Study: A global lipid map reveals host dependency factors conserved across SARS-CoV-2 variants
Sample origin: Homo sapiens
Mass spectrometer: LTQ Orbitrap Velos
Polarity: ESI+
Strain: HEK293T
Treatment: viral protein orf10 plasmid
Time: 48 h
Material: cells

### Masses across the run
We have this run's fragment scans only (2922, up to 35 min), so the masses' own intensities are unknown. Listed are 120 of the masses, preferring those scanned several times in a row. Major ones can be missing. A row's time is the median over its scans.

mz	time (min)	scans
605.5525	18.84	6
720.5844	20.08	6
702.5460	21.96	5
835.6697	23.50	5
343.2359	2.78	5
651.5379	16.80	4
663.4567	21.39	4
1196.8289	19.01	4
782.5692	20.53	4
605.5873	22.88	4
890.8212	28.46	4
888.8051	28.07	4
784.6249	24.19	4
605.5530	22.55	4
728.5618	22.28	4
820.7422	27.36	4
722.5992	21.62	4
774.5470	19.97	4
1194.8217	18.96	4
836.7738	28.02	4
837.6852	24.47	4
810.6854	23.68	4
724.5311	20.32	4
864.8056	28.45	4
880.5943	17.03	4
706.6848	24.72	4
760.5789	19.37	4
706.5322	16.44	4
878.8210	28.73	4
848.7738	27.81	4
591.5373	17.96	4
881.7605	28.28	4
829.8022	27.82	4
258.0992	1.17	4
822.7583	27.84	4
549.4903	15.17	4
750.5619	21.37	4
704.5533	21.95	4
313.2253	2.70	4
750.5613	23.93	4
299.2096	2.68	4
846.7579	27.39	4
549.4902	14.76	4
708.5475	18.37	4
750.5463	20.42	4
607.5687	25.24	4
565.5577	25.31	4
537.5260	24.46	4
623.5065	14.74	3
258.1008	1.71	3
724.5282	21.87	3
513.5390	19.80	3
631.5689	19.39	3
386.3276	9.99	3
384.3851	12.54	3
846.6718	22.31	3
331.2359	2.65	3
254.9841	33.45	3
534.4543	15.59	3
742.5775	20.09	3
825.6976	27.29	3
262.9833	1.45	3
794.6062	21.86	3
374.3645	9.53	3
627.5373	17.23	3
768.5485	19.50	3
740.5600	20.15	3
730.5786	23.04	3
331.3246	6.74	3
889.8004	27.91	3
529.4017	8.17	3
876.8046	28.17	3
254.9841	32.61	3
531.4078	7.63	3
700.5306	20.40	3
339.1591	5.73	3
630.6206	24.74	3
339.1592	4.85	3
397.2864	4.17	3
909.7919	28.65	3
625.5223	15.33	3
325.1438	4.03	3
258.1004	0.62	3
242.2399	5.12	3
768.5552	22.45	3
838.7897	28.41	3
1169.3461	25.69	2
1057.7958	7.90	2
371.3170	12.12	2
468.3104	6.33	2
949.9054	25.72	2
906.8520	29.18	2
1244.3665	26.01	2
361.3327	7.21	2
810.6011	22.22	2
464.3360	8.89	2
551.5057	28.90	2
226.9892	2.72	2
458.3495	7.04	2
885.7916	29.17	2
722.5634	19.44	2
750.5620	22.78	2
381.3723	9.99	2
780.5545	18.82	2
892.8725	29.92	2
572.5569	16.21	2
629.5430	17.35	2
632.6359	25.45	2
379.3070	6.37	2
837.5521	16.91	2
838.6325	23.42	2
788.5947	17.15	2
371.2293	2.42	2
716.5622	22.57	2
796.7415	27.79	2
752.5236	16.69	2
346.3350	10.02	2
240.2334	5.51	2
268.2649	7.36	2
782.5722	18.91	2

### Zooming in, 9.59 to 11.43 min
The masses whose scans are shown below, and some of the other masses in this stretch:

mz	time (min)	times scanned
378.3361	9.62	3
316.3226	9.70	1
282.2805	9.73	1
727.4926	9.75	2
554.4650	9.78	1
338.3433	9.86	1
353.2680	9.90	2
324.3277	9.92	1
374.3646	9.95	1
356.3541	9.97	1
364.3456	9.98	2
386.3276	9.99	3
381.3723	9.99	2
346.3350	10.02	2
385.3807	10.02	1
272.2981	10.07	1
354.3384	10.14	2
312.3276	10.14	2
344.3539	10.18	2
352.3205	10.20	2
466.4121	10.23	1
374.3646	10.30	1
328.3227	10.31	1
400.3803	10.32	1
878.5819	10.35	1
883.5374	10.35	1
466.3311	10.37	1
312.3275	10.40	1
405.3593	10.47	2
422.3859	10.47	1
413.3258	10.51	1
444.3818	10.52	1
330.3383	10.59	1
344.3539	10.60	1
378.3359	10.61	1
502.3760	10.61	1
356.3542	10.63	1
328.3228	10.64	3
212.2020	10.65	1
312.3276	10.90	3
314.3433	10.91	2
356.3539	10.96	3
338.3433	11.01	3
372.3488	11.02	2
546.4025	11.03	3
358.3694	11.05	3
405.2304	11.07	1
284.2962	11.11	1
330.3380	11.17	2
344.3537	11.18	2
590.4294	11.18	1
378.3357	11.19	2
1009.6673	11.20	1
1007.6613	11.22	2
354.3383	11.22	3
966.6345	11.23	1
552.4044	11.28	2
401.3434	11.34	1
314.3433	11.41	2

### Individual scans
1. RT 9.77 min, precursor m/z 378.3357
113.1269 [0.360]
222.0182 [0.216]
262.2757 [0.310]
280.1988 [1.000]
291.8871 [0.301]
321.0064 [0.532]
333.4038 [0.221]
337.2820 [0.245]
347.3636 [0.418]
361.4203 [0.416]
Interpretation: Ion formula C22H45NNaO2+; adduct and structure open. Another ion of the same compound would help confirm this. Some main peaks are unassigned, so the spectrum may be mixed.

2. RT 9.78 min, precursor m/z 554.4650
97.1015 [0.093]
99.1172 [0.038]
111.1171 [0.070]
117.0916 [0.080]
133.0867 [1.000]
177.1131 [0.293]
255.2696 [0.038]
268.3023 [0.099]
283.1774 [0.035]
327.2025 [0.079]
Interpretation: Ion C29H64NO8+, likely [M+NH4]+ of C29H60O8; structure open. Estimated probability 0.90. Likely class: Organooxygen compounds. This scan alone may not settle the call.
Peak assignments:
  m/z 327.2025 C14H31O8+
  m/z 117.0916 C6H13O2+
  m/z 111.1171 C8H15+
  m/z 97.1015 C7H13+

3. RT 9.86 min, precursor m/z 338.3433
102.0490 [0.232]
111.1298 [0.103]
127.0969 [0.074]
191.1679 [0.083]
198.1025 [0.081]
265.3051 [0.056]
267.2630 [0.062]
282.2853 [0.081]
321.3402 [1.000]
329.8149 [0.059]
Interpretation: Tentative composition C22H44NO+. Estimated probability 0.68.

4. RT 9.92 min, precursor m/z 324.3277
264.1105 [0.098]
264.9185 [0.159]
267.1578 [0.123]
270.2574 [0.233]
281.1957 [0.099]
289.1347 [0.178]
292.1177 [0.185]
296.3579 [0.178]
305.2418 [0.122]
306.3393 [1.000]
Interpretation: Tentative composition C21H42NO+. This scan alone may not settle the call. Some main peaks are unassigned, so the spectrum may be mixed.

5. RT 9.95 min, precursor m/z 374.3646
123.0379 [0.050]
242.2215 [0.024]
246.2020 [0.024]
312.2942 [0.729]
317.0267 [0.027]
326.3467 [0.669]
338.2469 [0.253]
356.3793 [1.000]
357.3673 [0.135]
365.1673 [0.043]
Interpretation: Tentative composition C22H48NO3+. Some main peaks are unassigned, so the spectrum may be mixed.

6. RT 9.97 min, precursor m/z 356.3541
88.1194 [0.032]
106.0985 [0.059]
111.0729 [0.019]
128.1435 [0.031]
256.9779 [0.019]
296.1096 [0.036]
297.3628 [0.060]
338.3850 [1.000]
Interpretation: Ion formula C22H46NO2+; adduct and structure open. Some main peaks are unassigned, so the spectrum may be mixed.

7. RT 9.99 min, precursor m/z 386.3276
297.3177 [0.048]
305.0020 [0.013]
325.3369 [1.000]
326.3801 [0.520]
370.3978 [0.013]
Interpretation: Ion formula C22H44NO4+; adduct and structure open.

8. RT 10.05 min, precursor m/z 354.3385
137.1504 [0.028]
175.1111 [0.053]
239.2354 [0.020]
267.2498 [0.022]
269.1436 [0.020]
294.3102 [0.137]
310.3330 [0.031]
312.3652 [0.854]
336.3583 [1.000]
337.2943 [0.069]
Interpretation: Tentative composition C22H44NO2+. This scan alone may not settle the call. Some main peaks are unassigned, so the spectrum may be mixed.

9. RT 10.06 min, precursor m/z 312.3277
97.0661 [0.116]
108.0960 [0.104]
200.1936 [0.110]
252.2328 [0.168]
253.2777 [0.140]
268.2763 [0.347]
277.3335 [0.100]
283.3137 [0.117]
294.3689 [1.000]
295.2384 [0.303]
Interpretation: Tentative composition C20H42NO+. This scan alone may not settle the call. Some main peaks are unassigned, so the spectrum may be mixed.

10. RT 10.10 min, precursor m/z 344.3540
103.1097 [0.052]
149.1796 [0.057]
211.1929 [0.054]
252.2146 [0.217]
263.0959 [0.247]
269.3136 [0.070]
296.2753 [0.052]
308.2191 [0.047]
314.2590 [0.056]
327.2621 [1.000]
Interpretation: Tentative composition C21H46NO2+. This scan alone may not settle the call. Some main peaks are unassigned, so the spectrum may be mixed.

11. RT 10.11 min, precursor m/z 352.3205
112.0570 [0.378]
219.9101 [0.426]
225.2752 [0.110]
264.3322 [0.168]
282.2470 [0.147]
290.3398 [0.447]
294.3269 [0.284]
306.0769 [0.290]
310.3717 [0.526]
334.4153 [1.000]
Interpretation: Ion formula C20H43NNaO2+; adduct and structure open. Another ion of the same compound would help confirm this. Some main peaks are unassigned, so the spectrum may be mixed.

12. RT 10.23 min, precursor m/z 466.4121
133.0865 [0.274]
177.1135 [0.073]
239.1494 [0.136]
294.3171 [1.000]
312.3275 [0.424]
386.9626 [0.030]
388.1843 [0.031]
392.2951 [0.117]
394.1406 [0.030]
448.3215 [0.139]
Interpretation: Tentative composition C25H56NO6+. Some main peaks are unassigned, so the spectrum may be mixed.

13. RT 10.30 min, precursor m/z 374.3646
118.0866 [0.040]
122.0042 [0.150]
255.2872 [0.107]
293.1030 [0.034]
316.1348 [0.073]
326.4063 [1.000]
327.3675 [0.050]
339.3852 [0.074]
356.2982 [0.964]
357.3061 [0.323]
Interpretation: Tentative composition C22H48NO3+. This scan alone may not settle the call. Some main peaks are unassigned, so the spectrum may be mixed.

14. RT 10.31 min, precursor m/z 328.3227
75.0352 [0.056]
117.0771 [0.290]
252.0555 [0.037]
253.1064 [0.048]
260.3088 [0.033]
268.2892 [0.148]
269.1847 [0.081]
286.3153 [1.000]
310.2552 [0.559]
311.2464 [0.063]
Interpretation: Tentative composition C20H42NO2+. Some main peaks are unassigned, so the spectrum may be mixed.

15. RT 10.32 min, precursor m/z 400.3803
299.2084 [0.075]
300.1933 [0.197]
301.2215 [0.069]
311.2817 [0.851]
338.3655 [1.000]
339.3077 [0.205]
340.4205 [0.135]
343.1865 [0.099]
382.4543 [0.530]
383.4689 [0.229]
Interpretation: Tentative composition C24H50NO3+.

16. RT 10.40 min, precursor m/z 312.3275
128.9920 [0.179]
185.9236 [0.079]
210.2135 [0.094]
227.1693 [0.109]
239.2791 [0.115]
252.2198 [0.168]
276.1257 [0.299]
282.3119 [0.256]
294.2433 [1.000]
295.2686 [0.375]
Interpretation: Tentative composition C20H42NO+. This scan alone may not settle the call. Some main peaks are unassigned, so the spectrum may be mixed.

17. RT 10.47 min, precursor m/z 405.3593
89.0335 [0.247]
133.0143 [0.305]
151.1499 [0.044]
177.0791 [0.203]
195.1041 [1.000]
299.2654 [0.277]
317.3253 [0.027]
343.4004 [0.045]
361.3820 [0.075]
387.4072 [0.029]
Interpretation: Ion formula C23H49O5+; adduct and structure open. This scan alone may not settle the call. Some main peaks are unassigned, so the spectrum may be mixed.

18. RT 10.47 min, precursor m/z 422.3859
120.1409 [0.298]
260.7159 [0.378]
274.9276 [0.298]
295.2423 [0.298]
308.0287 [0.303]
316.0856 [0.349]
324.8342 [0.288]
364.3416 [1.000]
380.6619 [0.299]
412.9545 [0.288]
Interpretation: Tentative composition C23H52NO5+. This scan alone may not settle the call.

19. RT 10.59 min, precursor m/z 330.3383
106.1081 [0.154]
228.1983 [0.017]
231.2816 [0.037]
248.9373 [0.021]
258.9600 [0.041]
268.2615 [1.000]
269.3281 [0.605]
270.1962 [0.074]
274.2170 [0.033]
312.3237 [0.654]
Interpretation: Ion formula C20H44NO2+; adduct and structure open. This scan alone may not settle the call.

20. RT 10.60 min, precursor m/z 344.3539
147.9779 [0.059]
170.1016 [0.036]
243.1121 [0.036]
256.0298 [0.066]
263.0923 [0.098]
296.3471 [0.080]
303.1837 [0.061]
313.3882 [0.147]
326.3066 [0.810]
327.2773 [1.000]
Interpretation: Tentative composition C21H46NO2+. Some main peaks are unassigned, so the spectrum may be mixed.

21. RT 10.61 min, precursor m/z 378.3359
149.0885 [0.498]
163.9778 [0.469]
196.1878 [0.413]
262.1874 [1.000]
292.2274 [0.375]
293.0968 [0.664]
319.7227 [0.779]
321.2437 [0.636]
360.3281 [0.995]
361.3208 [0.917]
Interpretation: Tentative composition C22H45NNaO2+. Another ion of the same compound would help confirm this. Some main peaks are unassigned, so the spectrum may be mixed.

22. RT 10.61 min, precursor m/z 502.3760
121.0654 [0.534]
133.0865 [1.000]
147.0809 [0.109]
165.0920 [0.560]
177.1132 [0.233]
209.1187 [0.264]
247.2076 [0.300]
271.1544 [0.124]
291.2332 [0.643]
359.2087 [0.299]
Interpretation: [M+NH4]+ of C27H48O7; a weak lead is CCCCCCCCCc1ccc(OCCOCCOCCOCCOCCOCCO)cc1 or something close to it. Estimated probability 0.51. Likely class: Benzene and substituted derivatives.
Peak assignments:
  m/z 359.2087 C18H31O7+
  m/z 271.1544 C14H23O5+
  m/z 247.2076 C17H27O+
  m/z 209.1187 C12H17O3+
  m/z 165.0920 C10H13O2+
  m/z 147.0809 C10H11O+
  m/z 121.0654 C8H9O+
Candidates for C27H48O7 [M+NH4]+, with the chance of each:
  CCCCCCCCCc1ccc(OCCOCCOCCOCCOCCOCCO)cc1: 0.37
  CCCCCCC(C)(C)c1ccc(OCCOCCOCCOCCOCCOCCO)cc1: 0.29
  CCC(C)CCC(CC)c1ccc(OCCOCCOCCOCCOCCOCCO)cc1: 0.04
  something else: 0.30

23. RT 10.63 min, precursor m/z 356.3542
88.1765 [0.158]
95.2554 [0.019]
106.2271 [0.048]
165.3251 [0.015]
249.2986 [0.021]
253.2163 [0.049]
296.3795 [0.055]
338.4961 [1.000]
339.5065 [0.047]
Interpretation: Ion formula C22H46NO2+; adduct and structure open. This scan alone may not settle the call. Some main peaks are unassigned, so the spectrum may be mixed.

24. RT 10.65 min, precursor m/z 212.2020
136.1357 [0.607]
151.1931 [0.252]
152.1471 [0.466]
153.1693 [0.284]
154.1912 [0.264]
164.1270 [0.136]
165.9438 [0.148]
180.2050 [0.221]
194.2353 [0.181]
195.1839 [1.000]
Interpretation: Tentative composition C13H26NO+. This scan alone may not settle the call. Some main peaks are unassigned, so the spectrum may be mixed.

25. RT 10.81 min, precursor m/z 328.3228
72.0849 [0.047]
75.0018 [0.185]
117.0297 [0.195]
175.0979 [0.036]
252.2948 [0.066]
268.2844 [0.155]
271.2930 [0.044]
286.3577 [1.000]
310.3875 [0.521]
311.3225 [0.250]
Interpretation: Tentative composition C20H42NO2+. This scan alone may not settle the call. Some main peaks are unassigned, so the spectrum may be mixed.

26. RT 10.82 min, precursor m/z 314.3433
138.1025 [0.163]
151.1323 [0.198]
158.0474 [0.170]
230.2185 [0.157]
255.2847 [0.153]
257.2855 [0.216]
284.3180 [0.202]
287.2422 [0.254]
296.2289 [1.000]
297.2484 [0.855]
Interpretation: Tentative composition C20H44NO+. This scan alone may not settle the call. Some main peaks are unassigned, so the spectrum may be mixed.

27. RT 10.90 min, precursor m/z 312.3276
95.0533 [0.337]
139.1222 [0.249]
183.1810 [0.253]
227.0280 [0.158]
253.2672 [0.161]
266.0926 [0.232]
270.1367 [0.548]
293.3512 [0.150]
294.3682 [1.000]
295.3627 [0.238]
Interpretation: Tentative composition C20H42NO+. This scan alone may not settle the call. Some main peaks are unassigned, so the spectrum may be mixed.

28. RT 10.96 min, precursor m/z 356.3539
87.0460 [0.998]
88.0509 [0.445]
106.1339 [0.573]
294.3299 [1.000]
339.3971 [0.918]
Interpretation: Ion formula C22H46NO2+; adduct and structure open. Some main peaks are unassigned, so the spectrum may be mixed.

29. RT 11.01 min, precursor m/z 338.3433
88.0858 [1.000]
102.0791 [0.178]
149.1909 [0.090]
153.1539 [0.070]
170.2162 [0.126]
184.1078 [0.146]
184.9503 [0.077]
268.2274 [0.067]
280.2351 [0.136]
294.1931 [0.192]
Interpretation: Tentative composition C22H44NO+. This scan alone may not settle the call. Some main peaks are unassigned, so the spectrum may be mixed.

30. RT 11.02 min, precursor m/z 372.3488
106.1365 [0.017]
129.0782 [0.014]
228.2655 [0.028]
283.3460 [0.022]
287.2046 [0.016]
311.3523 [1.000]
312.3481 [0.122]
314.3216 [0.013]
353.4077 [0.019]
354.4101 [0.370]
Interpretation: Ion formula C22H46NO3+; adduct and structure open. This scan alone may not settle the call.

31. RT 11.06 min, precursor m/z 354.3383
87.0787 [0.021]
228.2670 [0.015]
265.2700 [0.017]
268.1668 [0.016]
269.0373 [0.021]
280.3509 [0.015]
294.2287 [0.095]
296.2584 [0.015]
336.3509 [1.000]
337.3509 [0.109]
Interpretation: Tentative composition C22H44NO2+. Some main peaks are unassigned, so the spectrum may be mixed.

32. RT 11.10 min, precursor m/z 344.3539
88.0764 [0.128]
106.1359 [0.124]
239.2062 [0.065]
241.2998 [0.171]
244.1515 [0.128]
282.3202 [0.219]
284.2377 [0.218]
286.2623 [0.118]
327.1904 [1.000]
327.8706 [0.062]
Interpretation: Tentative composition C21H46NO2+. Some main peaks are unassigned, so the spectrum may be mixed.

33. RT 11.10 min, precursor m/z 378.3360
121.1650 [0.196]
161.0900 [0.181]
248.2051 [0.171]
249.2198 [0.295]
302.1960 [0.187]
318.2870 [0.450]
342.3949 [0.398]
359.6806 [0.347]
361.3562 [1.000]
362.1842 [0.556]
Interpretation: Ion formula C22H45NNaO2+; adduct and structure open. Another ion of the same compound would help confirm this. Some main peaks are unassigned, so the spectrum may be mixed.

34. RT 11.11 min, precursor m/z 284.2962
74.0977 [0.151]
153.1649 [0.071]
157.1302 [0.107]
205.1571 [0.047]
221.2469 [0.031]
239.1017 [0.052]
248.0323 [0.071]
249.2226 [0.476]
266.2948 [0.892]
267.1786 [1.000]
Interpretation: Tentative composition C18H38NO+. Some main peaks are unassigned, so the spectrum may be mixed.

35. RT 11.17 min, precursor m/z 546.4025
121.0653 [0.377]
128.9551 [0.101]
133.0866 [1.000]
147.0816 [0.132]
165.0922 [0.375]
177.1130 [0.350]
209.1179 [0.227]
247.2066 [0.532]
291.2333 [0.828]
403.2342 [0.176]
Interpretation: [M+NH4]+ of C29H52O8; a weak lead is CCCCCCCCCc1ccc(OCCOCCOCCOCCOCCOCCOCCO)cc1 or something close to it. Estimated probability 0.51.
Peak assignments:
  m/z 403.2342 C20H35O8+
  m/z 291.2333 C19H31O2+
  m/z 247.2066 C17H27O+
  m/z 209.1179 C12H17O3+
  m/z 165.0922 C10H13O2+
  m/z 147.0816 C10H11O+
  m/z 121.0653 C8H9O+
Candidates for C29H52O8 [M+NH4]+, with the chance of each:
  CCCCCCCCCc1ccc(OCCOCCOCCOCCOCCOCCOCCO)cc1: 0.21
  CCCCCCC(C)(C)c1ccc(OCCOCCOCCOCCOCCOCCOCCO)cc1: 0.17
  something else: 0.62

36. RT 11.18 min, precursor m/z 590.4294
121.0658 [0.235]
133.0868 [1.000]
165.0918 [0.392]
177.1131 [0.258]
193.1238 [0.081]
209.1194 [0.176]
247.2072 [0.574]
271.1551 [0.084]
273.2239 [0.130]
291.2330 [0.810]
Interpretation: [M+NH4]+ of C31H56O9; a weak lead is CCCCCCCCCc1ccc(OCCOCCOCCOCCOCCOCCOCCOCCO)cc1 or something close to it. Estimated probability 0.52.
Peak assignments:
  m/z 291.2330 C19H31O2+
  m/z 271.1551 C14H23O5+
  m/z 247.2072 C17H27O+
  m/z 193.1238 C12H17O2+
  m/z 165.0918 C10H13O2+
  m/z 121.0658 C8H9O+
Candidates for C31H56O9 [M+NH4]+, with the chance of each:
  CCCCCCCCCc1ccc(OCCOCCOCCOCCOCCOCCOCCOCCO)cc1: 0.34
  CCC(C)CCC(CC)c1ccc(OCCOCCOCCOCCOCCOCCOCCOCCO)cc1: 0.04
  CCCCCCC(C)(C)c1ccc(OCCOCCOCCOCCOCCOCCOCCOCCO)cc1: 0.04
  CCCCC(CCCC)c1ccc(OCCOCCOCCOCCOCCOCCOCCOCCO)cc1: 0.03
  something else: 0.55

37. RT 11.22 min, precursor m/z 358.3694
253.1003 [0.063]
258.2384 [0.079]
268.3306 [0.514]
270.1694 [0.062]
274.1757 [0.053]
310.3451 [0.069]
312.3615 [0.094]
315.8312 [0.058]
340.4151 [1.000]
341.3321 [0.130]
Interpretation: Ion formula C22H48NO2+; adduct and structure open.

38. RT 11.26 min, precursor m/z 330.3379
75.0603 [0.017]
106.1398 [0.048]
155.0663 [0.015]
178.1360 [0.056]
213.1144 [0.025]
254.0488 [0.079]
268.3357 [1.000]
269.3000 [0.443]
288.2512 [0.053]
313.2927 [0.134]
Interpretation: Ion formula C20H44NO2+; adduct and structure open. This scan alone may not settle the call.

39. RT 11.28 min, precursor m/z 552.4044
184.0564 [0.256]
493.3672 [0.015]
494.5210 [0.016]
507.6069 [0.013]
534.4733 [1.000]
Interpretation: Tentative composition C28H59NO7P+. This scan alone may not settle the call. Some main peaks are unassigned, so the spectrum may be mixed.

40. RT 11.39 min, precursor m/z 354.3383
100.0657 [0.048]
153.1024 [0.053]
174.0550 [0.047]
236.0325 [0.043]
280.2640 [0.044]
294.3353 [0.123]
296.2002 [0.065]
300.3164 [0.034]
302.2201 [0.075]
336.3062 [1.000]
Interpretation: Tentative composition C22H44NO2+. Some main peaks are unassigned, so the spectrum may be mixed.

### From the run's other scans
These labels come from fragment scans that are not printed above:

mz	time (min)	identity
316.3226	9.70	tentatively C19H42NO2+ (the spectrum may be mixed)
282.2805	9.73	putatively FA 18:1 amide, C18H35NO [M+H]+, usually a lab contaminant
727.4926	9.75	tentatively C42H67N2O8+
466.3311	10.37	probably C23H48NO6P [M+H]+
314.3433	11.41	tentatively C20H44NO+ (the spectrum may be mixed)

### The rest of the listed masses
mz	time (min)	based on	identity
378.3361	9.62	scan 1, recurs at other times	probably C22H45NNaO2+ (the spectrum may be mixed) (perhaps background, or a peak's tail)
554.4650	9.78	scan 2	probably C29H60O8 [M+NH4]+
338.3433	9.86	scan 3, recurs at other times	tentatively C22H44NO+ (perhaps background, or a peak's tail)
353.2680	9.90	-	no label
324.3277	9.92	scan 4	tentatively C21H42NO+ (the spectrum may be mixed)
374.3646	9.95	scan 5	tentatively C22H48NO3+ (the spectrum may be mixed)
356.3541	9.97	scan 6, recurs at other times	probably C22H46NO2+ (the spectrum may be mixed) (perhaps background, or a peak's tail)
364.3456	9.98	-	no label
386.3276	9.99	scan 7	probably C22H44NO4+
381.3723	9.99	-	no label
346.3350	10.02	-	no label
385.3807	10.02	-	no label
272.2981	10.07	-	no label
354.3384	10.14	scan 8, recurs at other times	tentatively C22H44NO2+ (the spectrum may be mixed) (perhaps background, or a peak's tail)
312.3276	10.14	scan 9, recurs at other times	tentatively C20H42NO+ (the spectrum may be mixed) (perhaps background, or a peak's tail)
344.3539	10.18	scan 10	tentatively C21H46NO2+ (the spectrum may be mixed)
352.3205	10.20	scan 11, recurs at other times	probably C20H43NNaO2+ (the spectrum may be mixed) (perhaps background, or a peak's tail)
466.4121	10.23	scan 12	tentatively C25H56NO6+ (the spectrum may be mixed)
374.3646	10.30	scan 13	tentatively C22H48NO3+ (the spectrum may be mixed)
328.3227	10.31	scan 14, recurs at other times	tentatively C20H42NO2+ (the spectrum may be mixed) (perhaps background, or a peak's tail)
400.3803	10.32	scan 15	tentatively C24H50NO3+
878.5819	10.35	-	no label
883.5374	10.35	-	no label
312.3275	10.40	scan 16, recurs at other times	tentatively C20H42NO+ (the spectrum may be mixed) (perhaps background, or a peak's tail)
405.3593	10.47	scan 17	probably C23H49O5+ (the spectrum may be mixed)
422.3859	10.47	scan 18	tentatively C23H52NO5+
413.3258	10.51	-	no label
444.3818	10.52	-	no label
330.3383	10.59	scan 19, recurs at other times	probably C20H44NO2+ (perhaps background, or a peak's tail)
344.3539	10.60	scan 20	tentatively C21H46NO2+ (the spectrum may be mixed)
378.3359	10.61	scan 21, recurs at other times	tentatively C22H45NNaO2+ (the spectrum may be mixed) (perhaps background, or a peak's tail)
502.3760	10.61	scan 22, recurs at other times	tentatively CCCCCCCCCc1ccc(OCCOCCOCCOCCOCCOCCO)cc1 or an isomer, C27H48O7 [M+NH4]+, usually a lab contaminant (perhaps background, or a peak's tail)
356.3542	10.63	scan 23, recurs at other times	probably C22H46NO2+ (the spectrum may be mixed) (perhaps background, or a peak's tail)
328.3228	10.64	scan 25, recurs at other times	tentatively C20H42NO2+ (the spectrum may be mixed) (perhaps background, or a peak's tail)
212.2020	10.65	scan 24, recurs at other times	tentatively C13H26NO+ (the spectrum may be mixed) (perhaps background, or a peak's tail)
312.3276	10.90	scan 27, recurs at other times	tentatively C20H42NO+ (the spectrum may be mixed) (perhaps background, or a peak's tail)
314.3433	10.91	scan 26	tentatively C20H44NO+ (the spectrum may be mixed)
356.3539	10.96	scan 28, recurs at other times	probably C22H46NO2+ (the spectrum may be mixed) (perhaps background, or a peak's tail)
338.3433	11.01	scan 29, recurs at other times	tentatively C22H44NO+ (the spectrum may be mixed) (perhaps background, or a peak's tail)
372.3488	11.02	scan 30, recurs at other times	probably C22H46NO3+ (perhaps background, or a peak's tail)
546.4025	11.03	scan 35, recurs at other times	tentatively CCCCCCCCCc1ccc(OCCOCCOCCOCCOCCOCCOCCO)cc1 or an isomer, C29H52O8 [M+NH4]+, usually a lab contaminant (perhaps background, or a peak's tail)
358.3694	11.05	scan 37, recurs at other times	probably C22H48NO2+ (perhaps background, or a peak's tail)
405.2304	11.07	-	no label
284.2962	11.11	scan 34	tentatively C18H38NO+ (the spectrum may be mixed)
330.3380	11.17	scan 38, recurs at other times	probably C20H44NO2+ (perhaps background, or a peak's tail)
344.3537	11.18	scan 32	tentatively C21H46NO2+ (the spectrum may be mixed)
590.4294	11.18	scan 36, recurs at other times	tentatively CCCCCCCCCc1ccc(OCCOCCOCCOCCOCCOCCOCCOCCO)cc1 or an isomer, C31H56O9 [M+NH4]+, usually a lab contaminant (perhaps background, or a peak's tail)
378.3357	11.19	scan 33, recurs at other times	probably C22H45NNaO2+ (the spectrum may be mixed) (perhaps background, or a peak's tail)
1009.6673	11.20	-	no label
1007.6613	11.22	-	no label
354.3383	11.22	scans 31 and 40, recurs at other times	tentatively C22H44NO2+ (the spectrum may be mixed) (perhaps background, or a peak's tail)
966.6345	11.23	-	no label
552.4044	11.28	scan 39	tentatively C28H59NO7P+ (the spectrum may be mixed)
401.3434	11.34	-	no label